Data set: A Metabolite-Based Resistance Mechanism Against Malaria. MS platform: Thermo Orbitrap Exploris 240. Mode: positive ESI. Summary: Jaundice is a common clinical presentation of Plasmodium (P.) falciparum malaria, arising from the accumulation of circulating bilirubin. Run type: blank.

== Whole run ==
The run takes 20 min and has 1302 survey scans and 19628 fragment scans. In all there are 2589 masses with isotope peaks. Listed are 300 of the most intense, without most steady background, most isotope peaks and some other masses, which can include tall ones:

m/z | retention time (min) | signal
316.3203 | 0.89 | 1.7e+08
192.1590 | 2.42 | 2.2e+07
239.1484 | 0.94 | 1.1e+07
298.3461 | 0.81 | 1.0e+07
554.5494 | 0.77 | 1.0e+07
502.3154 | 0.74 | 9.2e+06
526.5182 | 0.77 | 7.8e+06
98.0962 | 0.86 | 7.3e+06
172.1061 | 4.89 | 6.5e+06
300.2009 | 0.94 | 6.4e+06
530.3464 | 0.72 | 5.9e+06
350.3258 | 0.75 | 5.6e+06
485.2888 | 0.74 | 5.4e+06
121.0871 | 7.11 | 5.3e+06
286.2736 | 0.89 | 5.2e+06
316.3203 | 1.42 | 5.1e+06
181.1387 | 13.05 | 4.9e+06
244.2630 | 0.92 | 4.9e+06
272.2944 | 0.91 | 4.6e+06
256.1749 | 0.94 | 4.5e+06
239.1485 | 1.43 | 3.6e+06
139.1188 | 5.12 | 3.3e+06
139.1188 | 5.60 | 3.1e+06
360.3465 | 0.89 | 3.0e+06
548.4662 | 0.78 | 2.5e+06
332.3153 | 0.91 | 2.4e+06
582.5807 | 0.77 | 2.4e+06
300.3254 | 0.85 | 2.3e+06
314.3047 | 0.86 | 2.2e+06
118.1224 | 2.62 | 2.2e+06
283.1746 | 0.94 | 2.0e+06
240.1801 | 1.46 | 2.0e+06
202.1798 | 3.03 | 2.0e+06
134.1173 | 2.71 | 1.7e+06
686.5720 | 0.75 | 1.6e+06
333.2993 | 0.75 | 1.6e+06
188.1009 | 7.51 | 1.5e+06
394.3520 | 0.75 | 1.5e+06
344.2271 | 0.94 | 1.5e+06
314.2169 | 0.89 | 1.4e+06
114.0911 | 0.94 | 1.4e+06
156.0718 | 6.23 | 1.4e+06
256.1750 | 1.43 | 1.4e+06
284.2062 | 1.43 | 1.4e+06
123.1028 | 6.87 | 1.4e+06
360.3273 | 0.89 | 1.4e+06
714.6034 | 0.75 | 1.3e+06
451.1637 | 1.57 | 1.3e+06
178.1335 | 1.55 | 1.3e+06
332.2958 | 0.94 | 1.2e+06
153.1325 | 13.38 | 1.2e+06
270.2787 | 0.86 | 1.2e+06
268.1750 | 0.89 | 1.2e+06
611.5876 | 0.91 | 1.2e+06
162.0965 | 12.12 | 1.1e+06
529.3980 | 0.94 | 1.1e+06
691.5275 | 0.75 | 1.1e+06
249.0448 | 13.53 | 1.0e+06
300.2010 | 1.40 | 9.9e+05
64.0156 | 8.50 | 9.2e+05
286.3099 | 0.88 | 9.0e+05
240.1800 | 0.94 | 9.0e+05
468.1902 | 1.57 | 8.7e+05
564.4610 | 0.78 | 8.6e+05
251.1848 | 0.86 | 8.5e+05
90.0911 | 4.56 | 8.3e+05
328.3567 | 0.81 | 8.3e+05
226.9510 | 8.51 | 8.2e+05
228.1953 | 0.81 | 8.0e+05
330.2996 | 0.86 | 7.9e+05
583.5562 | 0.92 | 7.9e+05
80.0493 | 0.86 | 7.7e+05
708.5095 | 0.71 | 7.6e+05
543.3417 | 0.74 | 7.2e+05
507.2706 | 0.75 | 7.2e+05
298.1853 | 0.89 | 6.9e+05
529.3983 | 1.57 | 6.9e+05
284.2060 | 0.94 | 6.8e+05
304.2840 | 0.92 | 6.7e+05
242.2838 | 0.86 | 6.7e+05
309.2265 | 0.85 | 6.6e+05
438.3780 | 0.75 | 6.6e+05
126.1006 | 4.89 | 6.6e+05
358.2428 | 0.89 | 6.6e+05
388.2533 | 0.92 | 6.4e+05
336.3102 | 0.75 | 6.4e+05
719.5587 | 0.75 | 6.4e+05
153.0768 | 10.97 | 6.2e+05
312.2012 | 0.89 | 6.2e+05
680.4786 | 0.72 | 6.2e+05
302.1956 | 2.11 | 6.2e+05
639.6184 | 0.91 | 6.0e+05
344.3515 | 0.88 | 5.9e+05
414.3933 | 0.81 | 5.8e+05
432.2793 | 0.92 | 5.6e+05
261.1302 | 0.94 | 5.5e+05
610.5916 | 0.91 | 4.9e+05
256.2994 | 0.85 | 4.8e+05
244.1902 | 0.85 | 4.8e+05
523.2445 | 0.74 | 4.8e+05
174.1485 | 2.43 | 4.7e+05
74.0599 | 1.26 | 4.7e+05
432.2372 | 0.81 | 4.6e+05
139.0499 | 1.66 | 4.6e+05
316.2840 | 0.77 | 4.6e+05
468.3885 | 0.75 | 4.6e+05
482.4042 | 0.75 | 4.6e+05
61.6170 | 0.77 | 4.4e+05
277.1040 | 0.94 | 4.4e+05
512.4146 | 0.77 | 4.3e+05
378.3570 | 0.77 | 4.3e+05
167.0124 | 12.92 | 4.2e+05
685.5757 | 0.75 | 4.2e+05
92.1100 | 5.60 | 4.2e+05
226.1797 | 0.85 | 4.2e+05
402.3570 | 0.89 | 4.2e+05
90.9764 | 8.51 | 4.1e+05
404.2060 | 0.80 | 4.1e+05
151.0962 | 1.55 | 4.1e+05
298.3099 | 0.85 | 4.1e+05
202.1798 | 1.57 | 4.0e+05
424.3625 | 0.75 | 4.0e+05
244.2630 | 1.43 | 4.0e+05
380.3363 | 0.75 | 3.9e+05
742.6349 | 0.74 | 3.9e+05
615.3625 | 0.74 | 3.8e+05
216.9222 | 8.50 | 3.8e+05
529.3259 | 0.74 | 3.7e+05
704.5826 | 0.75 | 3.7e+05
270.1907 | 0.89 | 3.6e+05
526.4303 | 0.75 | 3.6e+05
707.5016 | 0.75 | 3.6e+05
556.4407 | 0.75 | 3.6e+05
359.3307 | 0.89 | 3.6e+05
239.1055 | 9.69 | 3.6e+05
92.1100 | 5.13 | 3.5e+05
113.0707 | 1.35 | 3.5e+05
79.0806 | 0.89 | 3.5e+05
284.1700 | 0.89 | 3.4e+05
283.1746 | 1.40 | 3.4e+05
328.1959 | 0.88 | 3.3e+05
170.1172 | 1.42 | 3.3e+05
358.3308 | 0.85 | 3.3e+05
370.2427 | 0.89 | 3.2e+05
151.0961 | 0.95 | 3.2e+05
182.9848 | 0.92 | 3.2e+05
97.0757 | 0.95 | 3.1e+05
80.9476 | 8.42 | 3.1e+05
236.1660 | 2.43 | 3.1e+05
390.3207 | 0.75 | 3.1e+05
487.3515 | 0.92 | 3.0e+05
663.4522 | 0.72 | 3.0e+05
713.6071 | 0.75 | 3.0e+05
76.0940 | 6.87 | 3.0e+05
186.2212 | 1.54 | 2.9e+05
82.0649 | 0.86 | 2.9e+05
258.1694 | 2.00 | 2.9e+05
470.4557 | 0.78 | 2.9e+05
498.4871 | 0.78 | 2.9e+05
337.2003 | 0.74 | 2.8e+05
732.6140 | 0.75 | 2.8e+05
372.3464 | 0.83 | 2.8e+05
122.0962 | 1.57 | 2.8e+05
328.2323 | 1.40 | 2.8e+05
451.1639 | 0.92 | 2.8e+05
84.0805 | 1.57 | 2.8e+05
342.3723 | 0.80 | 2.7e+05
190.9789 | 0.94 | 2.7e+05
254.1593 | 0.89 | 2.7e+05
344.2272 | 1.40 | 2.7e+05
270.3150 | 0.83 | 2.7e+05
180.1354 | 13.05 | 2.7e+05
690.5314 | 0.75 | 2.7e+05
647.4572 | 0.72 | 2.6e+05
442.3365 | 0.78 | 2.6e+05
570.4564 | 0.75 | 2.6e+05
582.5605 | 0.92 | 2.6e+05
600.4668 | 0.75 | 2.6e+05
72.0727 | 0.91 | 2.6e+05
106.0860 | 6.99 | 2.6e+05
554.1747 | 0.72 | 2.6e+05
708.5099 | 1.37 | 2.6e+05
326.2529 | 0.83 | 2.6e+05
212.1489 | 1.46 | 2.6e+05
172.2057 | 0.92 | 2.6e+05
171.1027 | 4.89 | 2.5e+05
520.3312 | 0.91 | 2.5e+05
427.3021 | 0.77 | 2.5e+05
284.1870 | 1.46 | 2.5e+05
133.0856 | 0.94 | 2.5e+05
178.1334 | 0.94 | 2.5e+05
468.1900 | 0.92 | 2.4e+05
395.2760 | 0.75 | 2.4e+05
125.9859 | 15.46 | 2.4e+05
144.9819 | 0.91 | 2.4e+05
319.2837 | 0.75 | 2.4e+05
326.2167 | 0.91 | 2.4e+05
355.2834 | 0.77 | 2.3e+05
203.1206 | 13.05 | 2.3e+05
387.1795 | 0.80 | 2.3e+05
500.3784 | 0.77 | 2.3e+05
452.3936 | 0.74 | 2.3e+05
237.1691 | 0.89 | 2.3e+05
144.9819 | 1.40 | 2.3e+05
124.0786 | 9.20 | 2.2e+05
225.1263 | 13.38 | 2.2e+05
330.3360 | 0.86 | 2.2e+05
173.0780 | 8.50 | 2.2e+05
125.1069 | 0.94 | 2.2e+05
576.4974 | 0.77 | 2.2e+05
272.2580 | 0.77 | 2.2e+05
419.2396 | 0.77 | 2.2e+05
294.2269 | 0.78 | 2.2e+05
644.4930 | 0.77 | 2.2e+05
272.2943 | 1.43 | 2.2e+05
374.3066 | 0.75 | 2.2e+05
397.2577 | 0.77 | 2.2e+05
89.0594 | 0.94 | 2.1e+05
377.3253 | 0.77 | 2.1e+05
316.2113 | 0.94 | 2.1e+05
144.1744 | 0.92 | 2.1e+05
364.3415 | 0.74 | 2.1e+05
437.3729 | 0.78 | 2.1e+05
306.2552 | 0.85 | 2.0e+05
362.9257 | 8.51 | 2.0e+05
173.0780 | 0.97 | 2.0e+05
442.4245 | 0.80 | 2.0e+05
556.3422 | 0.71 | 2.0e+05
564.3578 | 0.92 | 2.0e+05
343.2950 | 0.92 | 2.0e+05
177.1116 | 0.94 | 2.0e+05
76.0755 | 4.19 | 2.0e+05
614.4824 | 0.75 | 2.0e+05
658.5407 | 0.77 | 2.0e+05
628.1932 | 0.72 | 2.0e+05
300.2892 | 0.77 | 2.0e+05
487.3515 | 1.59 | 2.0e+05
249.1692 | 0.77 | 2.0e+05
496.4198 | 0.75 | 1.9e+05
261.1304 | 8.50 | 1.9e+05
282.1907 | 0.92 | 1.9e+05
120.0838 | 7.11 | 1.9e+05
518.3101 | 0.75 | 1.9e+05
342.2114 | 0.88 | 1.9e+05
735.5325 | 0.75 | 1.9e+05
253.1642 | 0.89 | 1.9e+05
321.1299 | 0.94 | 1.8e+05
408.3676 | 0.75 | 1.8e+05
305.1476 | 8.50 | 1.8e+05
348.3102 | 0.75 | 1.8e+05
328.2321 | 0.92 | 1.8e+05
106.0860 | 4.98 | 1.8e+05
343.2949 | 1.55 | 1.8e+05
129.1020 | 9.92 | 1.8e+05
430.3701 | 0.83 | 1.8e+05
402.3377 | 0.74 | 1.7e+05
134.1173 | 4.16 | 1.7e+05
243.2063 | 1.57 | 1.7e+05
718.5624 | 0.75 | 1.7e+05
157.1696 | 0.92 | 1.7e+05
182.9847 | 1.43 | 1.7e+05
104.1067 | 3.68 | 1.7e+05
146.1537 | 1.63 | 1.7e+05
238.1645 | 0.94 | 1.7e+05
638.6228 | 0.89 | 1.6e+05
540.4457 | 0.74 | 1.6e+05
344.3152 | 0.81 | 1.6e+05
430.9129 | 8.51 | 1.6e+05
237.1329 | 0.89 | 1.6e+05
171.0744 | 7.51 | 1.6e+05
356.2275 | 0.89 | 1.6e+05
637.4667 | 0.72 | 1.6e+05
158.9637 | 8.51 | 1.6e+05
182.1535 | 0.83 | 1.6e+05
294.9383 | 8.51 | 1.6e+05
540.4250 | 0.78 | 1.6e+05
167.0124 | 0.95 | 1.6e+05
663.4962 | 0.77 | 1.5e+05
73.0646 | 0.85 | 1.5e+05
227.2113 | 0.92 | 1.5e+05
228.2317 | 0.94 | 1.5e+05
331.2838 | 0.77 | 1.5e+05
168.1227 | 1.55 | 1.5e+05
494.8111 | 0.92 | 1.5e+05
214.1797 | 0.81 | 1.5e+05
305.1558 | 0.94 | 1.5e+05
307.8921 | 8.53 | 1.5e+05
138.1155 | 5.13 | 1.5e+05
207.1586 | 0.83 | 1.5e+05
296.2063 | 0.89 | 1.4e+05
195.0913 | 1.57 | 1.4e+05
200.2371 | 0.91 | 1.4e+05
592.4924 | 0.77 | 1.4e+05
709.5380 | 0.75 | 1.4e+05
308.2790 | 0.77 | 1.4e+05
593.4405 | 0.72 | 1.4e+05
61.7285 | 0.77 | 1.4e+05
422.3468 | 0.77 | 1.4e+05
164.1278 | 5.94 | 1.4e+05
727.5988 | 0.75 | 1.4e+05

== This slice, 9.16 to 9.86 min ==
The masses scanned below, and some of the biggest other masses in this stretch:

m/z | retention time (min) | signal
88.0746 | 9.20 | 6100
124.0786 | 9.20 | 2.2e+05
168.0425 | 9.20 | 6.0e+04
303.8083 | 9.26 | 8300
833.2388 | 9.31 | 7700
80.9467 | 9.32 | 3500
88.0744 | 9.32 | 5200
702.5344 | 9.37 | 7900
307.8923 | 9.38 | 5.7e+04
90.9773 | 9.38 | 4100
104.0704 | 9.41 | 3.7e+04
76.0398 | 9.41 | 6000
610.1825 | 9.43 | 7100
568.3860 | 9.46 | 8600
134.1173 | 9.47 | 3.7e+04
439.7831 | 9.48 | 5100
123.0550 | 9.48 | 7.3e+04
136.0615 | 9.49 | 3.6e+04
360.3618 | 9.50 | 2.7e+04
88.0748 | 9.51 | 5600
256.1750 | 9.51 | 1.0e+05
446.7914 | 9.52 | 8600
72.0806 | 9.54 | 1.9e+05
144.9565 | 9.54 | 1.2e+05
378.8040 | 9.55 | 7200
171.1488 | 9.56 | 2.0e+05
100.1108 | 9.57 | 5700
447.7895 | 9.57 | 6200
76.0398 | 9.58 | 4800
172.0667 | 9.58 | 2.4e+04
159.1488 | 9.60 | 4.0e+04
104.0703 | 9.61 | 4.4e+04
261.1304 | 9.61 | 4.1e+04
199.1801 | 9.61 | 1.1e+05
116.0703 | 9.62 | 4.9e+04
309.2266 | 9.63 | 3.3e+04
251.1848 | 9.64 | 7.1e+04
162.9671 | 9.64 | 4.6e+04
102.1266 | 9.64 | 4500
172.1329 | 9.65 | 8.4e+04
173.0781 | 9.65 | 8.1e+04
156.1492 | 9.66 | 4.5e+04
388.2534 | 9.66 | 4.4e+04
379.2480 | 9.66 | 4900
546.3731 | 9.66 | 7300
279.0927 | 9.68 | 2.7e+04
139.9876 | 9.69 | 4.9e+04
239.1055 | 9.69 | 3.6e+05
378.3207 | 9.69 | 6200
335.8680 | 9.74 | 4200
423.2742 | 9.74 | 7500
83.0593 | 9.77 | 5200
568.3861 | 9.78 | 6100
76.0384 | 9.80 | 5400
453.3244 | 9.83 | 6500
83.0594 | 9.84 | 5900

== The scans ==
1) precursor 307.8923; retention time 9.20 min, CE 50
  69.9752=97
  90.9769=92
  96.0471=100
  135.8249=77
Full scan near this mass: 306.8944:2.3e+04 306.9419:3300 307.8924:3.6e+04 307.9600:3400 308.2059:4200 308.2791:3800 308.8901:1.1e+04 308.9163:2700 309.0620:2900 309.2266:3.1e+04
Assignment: Likely inorganic or metal-containing ion. Estimated probability 0.65.

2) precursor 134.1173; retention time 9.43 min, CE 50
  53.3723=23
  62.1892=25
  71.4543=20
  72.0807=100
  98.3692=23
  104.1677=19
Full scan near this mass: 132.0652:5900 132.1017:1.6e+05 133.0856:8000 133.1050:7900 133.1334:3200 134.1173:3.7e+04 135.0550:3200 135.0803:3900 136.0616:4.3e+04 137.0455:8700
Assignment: Ion formula C6H16NO2+; adduct and structure open. This scan alone may not settle the call. Some main peaks are unassigned, so the spectrum may be mixed.

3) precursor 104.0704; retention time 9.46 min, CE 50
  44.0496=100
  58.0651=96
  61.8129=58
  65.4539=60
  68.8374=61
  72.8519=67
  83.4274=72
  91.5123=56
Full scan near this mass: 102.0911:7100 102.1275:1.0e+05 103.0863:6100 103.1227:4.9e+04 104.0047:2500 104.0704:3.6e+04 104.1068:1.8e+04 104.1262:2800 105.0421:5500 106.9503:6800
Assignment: Likely formula C4H9NO2 ([M+H]+, ion C4H10NO2+). Some main peaks are unassigned, so the spectrum may be mixed.

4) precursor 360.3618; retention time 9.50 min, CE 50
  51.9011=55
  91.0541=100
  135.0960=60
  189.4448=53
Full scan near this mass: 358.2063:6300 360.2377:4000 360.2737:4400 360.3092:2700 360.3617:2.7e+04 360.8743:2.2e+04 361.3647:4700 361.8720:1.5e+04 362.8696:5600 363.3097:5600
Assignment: Tentative composition C25H46N+. Some main peaks are unassigned, so the spectrum may be mixed.

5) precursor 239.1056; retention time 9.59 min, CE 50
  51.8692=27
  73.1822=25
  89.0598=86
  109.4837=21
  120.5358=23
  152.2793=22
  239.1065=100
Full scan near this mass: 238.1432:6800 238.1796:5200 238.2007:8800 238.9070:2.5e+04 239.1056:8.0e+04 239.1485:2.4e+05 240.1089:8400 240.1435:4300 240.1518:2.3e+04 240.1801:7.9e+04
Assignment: Ion formula C8H19N2O4S+; adduct and structure open. This scan alone may not settle the call. The spectrum may be mixed.

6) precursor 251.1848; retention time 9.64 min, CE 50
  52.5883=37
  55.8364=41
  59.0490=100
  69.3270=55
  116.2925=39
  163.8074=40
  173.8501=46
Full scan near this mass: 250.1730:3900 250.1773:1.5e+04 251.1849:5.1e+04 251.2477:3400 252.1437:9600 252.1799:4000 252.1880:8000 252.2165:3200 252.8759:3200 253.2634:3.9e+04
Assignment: Tentative composition C12H27O5+. Some main peaks are unassigned, so the spectrum may be mixed.

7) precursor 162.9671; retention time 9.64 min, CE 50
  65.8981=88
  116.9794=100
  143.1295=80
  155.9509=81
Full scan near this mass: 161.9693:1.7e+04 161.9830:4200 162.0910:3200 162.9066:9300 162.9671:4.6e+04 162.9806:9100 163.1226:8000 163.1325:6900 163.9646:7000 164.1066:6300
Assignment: Likely inorganic or metal-containing ion. Estimated probability 0.65.

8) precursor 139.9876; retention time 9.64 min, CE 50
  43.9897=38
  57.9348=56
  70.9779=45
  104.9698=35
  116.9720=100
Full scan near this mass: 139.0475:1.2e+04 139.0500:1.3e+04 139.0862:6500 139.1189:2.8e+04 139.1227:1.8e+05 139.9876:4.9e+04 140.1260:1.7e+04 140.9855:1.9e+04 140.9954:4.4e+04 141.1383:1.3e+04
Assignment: Likely inorganic or metal-containing ion. Estimated probability 0.65.

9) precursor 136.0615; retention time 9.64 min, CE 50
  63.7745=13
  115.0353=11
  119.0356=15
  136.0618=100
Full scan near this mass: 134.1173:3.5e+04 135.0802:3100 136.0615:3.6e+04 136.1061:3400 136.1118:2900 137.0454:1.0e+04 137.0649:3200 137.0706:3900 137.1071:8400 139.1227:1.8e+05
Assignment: Ion formula C5H6N5+; adduct and structure open. This scan alone may not settle the call.

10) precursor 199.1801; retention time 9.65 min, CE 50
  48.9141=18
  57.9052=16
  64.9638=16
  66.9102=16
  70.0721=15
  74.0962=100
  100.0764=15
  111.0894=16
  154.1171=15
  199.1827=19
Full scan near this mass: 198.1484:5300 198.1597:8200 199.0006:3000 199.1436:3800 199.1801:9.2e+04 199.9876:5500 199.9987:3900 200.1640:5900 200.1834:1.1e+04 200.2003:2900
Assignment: Ion formula C11H23N2O+; adduct and structure open. This scan alone may not settle the call. Some main peaks are unassigned, so the spectrum may be mixed.

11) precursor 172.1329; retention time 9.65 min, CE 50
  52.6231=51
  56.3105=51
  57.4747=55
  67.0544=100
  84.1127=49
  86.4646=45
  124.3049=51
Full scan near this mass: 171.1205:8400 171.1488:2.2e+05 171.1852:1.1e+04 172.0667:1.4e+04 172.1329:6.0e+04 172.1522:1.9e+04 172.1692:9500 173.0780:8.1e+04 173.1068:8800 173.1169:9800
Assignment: Tentative composition C9H18NO2+. This scan alone may not settle the call. Some main peaks are unassigned, so the spectrum may be mixed.

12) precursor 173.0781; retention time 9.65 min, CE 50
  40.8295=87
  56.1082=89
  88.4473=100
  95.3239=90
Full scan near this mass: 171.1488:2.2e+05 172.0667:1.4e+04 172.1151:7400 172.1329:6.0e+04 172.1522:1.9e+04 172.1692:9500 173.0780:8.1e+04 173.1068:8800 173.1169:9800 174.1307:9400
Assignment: Ion formula C6H14NaO4+; adduct and structure open. Another ion of the same compound would help confirm this. Some main peaks are unassigned, so the spectrum may be mixed.

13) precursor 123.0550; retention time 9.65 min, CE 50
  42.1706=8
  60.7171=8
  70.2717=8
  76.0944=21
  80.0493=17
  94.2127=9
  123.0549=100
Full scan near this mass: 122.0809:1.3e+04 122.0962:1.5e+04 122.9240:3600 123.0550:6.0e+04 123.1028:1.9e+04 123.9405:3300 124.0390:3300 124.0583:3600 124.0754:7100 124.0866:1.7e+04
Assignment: Ion formula C6H7N2O+; adduct and structure open. This scan alone may not settle the call.

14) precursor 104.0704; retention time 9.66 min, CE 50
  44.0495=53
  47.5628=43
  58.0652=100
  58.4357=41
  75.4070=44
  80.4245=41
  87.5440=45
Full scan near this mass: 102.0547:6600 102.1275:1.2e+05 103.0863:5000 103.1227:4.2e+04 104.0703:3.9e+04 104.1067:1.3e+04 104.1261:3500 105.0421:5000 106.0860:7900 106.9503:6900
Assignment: Likely formula C4H9NO2 ([M+H]+, ion C4H10NO2+).

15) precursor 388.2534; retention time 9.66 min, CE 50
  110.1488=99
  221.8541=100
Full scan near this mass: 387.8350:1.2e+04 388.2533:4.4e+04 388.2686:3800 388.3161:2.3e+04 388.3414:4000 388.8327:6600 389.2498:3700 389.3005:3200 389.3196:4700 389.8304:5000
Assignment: Tentative composition C16H38NO9+. This scan alone may not settle the call. Some main peaks are unassigned, so the spectrum may be mixed.

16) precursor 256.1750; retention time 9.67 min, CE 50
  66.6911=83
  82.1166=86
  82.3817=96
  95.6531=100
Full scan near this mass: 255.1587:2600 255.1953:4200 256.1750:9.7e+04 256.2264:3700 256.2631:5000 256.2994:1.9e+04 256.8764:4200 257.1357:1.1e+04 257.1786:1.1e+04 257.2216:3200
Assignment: Ion formula C10H26NO6+; adduct and structure open. Another ion of the same compound would help confirm this. Some main peaks are unassigned, so the spectrum may be mixed.

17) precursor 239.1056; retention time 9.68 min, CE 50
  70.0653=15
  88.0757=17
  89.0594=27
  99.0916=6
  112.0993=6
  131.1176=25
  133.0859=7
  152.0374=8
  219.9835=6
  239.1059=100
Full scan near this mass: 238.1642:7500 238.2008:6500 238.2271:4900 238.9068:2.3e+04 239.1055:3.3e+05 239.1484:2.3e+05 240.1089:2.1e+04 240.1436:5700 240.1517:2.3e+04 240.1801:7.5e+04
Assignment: Likely 4-(2-Hydroxyethyl)-1-piperazineethanesulfonic acid, O=S(=O)(O)CCN1CCN(CCO)CC1 (C8H18N2O4S, [M+H]+). Estimated probability 0.83. Likely class: Diazinanes.
Ranked candidates for C8H18N2O4S [M+H]+: 4-(2-Hydroxyethyl)-1-piperazineethanesulfonic acid, O=S(=O)(O)CCN1CCN(CCO)CC1, p=0.83; other, p=0.17
Peaks: 70.0653: C4H8N+; 88.0757: C4H10NO+; 89.0594: C4H9O2+; 99.0916: C5H11N2+; 131.1176: C6H15N2O+ (*N1CCN(CCO)CC1); 133.0859: C6H13O3+; 152.0374: C4H10NO3S+; 239.1059: precursor

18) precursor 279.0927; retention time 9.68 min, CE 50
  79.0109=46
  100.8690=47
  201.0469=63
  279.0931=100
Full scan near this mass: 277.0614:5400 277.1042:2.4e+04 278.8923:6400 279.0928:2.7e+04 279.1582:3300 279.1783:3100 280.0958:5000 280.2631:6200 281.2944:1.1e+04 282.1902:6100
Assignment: [M+H]+ of C18H15OP; a weak lead is Triphenylphosphine oxide, O=P(c1ccccc1)(c1ccccc1)c1ccccc1 or something close to it.

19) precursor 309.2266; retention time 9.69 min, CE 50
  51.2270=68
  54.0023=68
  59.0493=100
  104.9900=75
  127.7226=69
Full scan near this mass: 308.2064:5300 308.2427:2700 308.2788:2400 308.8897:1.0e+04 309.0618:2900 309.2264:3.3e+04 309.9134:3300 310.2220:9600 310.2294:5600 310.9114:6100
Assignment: Tentative composition C15H33O6+. Some main peaks are unassigned, so the spectrum may be mixed.

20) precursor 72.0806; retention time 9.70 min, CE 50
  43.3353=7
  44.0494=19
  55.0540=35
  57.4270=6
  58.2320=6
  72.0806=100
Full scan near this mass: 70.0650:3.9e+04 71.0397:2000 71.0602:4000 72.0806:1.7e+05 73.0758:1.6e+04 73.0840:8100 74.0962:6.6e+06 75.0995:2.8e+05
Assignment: Likely formula C4H9N ([M+H]+, ion C4H10N+). Estimated probability 0.88.
Ranked candidates for C4H9N [M+H]+: Pyrrolidine, C1CCNC1, p=0.18; butan-1-imine, CCCC=N, p=0.03; other, p=0.79
Peaks: 44.0494: C2H6N+; 55.0540: C4H7+; 72.0806: precursor

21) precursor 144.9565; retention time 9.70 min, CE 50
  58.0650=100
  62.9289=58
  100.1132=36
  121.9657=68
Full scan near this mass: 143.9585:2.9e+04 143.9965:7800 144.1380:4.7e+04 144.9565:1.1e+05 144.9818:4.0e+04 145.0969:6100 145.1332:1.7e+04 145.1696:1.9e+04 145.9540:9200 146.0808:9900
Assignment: Likely inorganic or metal-containing ion. Estimated probability 0.80.

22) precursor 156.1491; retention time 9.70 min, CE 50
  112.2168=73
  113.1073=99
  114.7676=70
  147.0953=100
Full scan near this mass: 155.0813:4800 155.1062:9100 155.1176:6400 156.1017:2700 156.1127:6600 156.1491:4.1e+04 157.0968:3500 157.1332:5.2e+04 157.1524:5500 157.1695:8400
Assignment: Ion formula C8H18N3+; adduct and structure open. This scan alone may not settle the call. Some main peaks are unassigned, so the spectrum may be mixed.

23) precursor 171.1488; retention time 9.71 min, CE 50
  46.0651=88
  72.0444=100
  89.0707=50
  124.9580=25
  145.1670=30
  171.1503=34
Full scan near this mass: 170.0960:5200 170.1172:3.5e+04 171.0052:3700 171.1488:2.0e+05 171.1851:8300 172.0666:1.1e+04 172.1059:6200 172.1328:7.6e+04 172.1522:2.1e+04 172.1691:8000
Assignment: Likely formula C9H18N2O ([M+H]+, ion C9H19N2O+). Estimated probability 0.77.
Peaks: 46.0651: C2H8N+; 72.0444: C3H6NO+; 89.0707: C3H9N2O+; 171.1503: precursor

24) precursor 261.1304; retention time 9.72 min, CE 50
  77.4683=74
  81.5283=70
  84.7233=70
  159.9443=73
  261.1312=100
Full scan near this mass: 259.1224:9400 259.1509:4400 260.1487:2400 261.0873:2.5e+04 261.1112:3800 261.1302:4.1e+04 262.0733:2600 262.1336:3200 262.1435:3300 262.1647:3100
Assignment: Ion formula C10H22NaO6+; adduct and structure open. Another ion of the same compound would help confirm this. Some main peaks are unassigned, so the spectrum may be mixed.

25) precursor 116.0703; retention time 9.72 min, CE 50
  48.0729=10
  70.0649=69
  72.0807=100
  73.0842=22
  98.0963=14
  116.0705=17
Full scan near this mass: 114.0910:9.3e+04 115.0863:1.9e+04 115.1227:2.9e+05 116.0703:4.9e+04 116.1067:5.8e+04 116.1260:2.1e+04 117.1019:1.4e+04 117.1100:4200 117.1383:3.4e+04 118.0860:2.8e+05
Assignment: Likely formula C5H9NO2 ([M+H]+, ion C5H10NO2+). Estimated probability 0.89. The spectrum may be mixed.
Peaks: 70.0649: C4H8N+; 72.0807: C4H10N+; 116.0705: precursor

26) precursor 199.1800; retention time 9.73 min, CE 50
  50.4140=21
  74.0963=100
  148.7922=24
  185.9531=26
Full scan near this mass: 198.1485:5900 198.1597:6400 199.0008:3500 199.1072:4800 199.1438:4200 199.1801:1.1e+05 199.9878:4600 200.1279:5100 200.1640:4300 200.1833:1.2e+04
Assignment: Likely formula C11H22N2O ([M+H]+, ion C11H23N2O+). Estimated probability 0.89. Likely class: Organic carbonic acids and derivatives. This scan alone may not settle the call.
Ranked candidates for C11H22N2O [M+H]+: 3-cyclohexyl-1,1-diethylurea, CCN(CC)C(=O)NC1CCCCC1, p=0.18; other, p=0.82
Peaks: 74.0963: C4H12N+

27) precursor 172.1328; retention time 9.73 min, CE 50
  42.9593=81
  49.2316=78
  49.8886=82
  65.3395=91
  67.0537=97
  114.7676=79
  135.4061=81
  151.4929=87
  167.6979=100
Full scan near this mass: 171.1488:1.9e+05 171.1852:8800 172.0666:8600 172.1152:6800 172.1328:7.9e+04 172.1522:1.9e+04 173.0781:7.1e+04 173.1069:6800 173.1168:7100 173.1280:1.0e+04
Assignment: Ion formula C9H18NO2+; adduct and structure open. This scan alone may not settle the call. Some main peaks are unassigned, so the spectrum may be mixed.

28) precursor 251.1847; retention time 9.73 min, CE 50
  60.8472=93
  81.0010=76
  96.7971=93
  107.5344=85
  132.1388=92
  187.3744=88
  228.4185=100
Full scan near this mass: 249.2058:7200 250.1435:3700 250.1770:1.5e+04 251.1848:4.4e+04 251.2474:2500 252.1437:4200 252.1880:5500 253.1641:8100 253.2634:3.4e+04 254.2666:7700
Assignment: Tentative composition C12H27O5+. This scan alone may not settle the call. Some main peaks are unassigned, so the spectrum may be mixed.

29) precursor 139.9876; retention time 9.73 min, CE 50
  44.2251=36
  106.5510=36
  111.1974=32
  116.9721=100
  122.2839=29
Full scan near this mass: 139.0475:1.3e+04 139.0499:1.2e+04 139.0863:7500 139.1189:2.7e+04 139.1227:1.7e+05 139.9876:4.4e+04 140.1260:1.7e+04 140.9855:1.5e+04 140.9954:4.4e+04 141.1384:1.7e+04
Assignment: Likely inorganic or metal-containing ion. This scan alone may not settle the call. Estimated probability 0.78.

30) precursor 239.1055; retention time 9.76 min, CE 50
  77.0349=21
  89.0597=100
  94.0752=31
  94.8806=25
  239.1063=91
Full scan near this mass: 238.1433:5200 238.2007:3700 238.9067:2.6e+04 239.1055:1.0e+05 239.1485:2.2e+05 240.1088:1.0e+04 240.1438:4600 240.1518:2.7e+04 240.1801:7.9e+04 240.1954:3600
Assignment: C8H18N2O4S, seen as [M+H]+; assigned to 4-(2-Hydroxyethyl)-1-piperazineethanesulfonic acid, O=S(=O)(O)CCN1CCN(CCO)CC1. Estimated probability 0.91. Likely class: Diazinanes. This scan alone may not settle the call. The spectrum may be mixed.
Ranked candidates for C8H18N2O4S [M+H]+: 4-(2-Hydroxyethyl)-1-piperazineethanesulfonic acid, O=S(=O)(O)CCN1CCN(CCO)CC1, p=0.91; other, p=0.09
Peaks: 89.0597: C4H9O2+; 239.1063: precursor

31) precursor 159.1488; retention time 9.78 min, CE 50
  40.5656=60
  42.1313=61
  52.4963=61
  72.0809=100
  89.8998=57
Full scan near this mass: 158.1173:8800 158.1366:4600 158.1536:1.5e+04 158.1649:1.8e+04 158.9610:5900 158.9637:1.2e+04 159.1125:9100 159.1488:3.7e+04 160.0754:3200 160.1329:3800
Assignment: Ion formula C8H19N2O+; adduct and structure open. This scan alone may not settle the call. Some main peaks are unassigned, so the spectrum may be mixed.

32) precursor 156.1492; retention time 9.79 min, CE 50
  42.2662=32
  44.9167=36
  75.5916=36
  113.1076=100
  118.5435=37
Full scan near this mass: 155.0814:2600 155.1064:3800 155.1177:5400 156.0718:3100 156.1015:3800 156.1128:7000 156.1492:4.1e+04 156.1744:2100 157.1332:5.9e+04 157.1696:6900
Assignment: Likely formula C8H17N3 ([M+H]+, ion C8H18N3+). Some main peaks are unassigned, so the spectrum may be mixed.

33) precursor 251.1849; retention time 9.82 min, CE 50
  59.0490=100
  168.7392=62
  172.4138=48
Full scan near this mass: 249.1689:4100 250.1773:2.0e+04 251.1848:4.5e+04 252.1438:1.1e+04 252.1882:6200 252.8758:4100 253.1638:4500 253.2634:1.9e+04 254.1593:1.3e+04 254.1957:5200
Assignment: Ion formula C12H27O5+; adduct and structure open. This scan alone may not settle the call. Some main peaks are unassigned, so the spectrum may be mixed.

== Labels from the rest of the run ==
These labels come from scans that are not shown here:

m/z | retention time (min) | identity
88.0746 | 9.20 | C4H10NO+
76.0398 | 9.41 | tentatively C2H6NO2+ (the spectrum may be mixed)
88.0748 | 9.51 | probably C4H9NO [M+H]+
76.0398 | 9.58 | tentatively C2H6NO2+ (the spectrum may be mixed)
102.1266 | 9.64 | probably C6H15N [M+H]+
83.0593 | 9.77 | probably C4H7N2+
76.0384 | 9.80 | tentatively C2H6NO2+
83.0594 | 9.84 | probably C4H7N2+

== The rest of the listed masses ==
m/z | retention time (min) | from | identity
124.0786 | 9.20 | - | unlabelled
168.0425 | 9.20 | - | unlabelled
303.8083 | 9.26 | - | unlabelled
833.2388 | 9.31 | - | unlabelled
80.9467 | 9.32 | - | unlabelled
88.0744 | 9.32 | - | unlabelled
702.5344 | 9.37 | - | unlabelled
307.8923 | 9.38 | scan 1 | probably an inorganic or metal-containing ion
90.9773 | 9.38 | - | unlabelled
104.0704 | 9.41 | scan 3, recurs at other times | probably C4H9NO2 [M+H]+ (the spectrum may be mixed) (perhaps background, or a peak's tail)
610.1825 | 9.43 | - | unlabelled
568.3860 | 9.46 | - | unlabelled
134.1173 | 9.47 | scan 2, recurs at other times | probably C6H16NO2+ (the spectrum may be mixed) (perhaps background, or a peak's tail)
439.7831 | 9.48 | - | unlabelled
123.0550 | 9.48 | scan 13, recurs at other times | probably C6H7N2O+ (perhaps background, or a peak's tail)
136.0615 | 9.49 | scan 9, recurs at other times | probably C5H6N5+ (perhaps background, or a peak's tail)
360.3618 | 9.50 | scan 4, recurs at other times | tentatively C25H46N+ (the spectrum may be mixed) (perhaps background, or a peak's tail)
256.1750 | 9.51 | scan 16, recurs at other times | probably C10H26NO6+ (the spectrum may be mixed) (perhaps background, or a peak's tail)
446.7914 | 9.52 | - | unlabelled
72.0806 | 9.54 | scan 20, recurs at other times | probably C4H9N [M+H]+ (perhaps background, or a peak's tail)
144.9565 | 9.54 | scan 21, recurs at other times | probably an inorganic or metal-containing ion (perhaps background, or a peak's tail)
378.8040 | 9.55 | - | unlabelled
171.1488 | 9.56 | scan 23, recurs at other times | probably C9H18N2O [M+H]+ (perhaps background, or a peak's tail)
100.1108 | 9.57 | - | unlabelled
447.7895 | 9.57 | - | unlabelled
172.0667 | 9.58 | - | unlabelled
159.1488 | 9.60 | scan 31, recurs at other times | probably C8H19N2O+ (the spectrum may be mixed) (perhaps background, or a peak's tail)
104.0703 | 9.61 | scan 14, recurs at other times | probably C4H9NO2 [M+H]+ (perhaps background, or a peak's tail)
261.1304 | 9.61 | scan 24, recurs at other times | probably C10H22NaO6+ (the spectrum may be mixed) (perhaps background, or a peak's tail)
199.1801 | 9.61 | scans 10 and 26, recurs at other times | probably C11H22N2O [M+H]+ (perhaps background, or a peak's tail)
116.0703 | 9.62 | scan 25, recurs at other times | probably C5H9NO2 [M+H]+ (the spectrum may be mixed) (perhaps background, or a peak's tail)
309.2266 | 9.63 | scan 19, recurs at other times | tentatively C15H33O6+ (the spectrum may be mixed) (perhaps background, or a peak's tail)
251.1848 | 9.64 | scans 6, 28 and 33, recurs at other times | tentatively C12H27O5+ (the spectrum may be mixed) (perhaps background, or a peak's tail)
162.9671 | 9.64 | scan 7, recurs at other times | probably an inorganic or metal-containing ion (perhaps background, or a peak's tail)
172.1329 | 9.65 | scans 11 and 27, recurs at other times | tentatively C9H18NO2+ (the spectrum may be mixed) (perhaps background, or a peak's tail)
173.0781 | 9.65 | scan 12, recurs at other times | probably C6H14NaO4+ (the spectrum may be mixed) (perhaps background, or a peak's tail)
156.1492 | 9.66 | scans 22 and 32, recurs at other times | probably C8H17N3 [M+H]+ (the spectrum may be mixed) (perhaps background, or a peak's tail)
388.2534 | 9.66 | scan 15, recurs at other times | tentatively C16H38NO9+ (the spectrum may be mixed) (perhaps background, or a peak's tail)
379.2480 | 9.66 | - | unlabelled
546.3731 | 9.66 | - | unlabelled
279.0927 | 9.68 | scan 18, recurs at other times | tentatively Triphenylphosphine oxide or an isomer, C18H15OP [M+H]+, usually a lab contaminant (perhaps background, or a peak's tail)
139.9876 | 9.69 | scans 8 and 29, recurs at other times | probably an inorganic or metal-containing ion (perhaps background, or a peak's tail)
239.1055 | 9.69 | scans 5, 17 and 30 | likely 4-(2-Hydroxyethyl)-1-piperazineethanesulfonic acid, C8H18N2O4S [M+H]+, usually a lab contaminant
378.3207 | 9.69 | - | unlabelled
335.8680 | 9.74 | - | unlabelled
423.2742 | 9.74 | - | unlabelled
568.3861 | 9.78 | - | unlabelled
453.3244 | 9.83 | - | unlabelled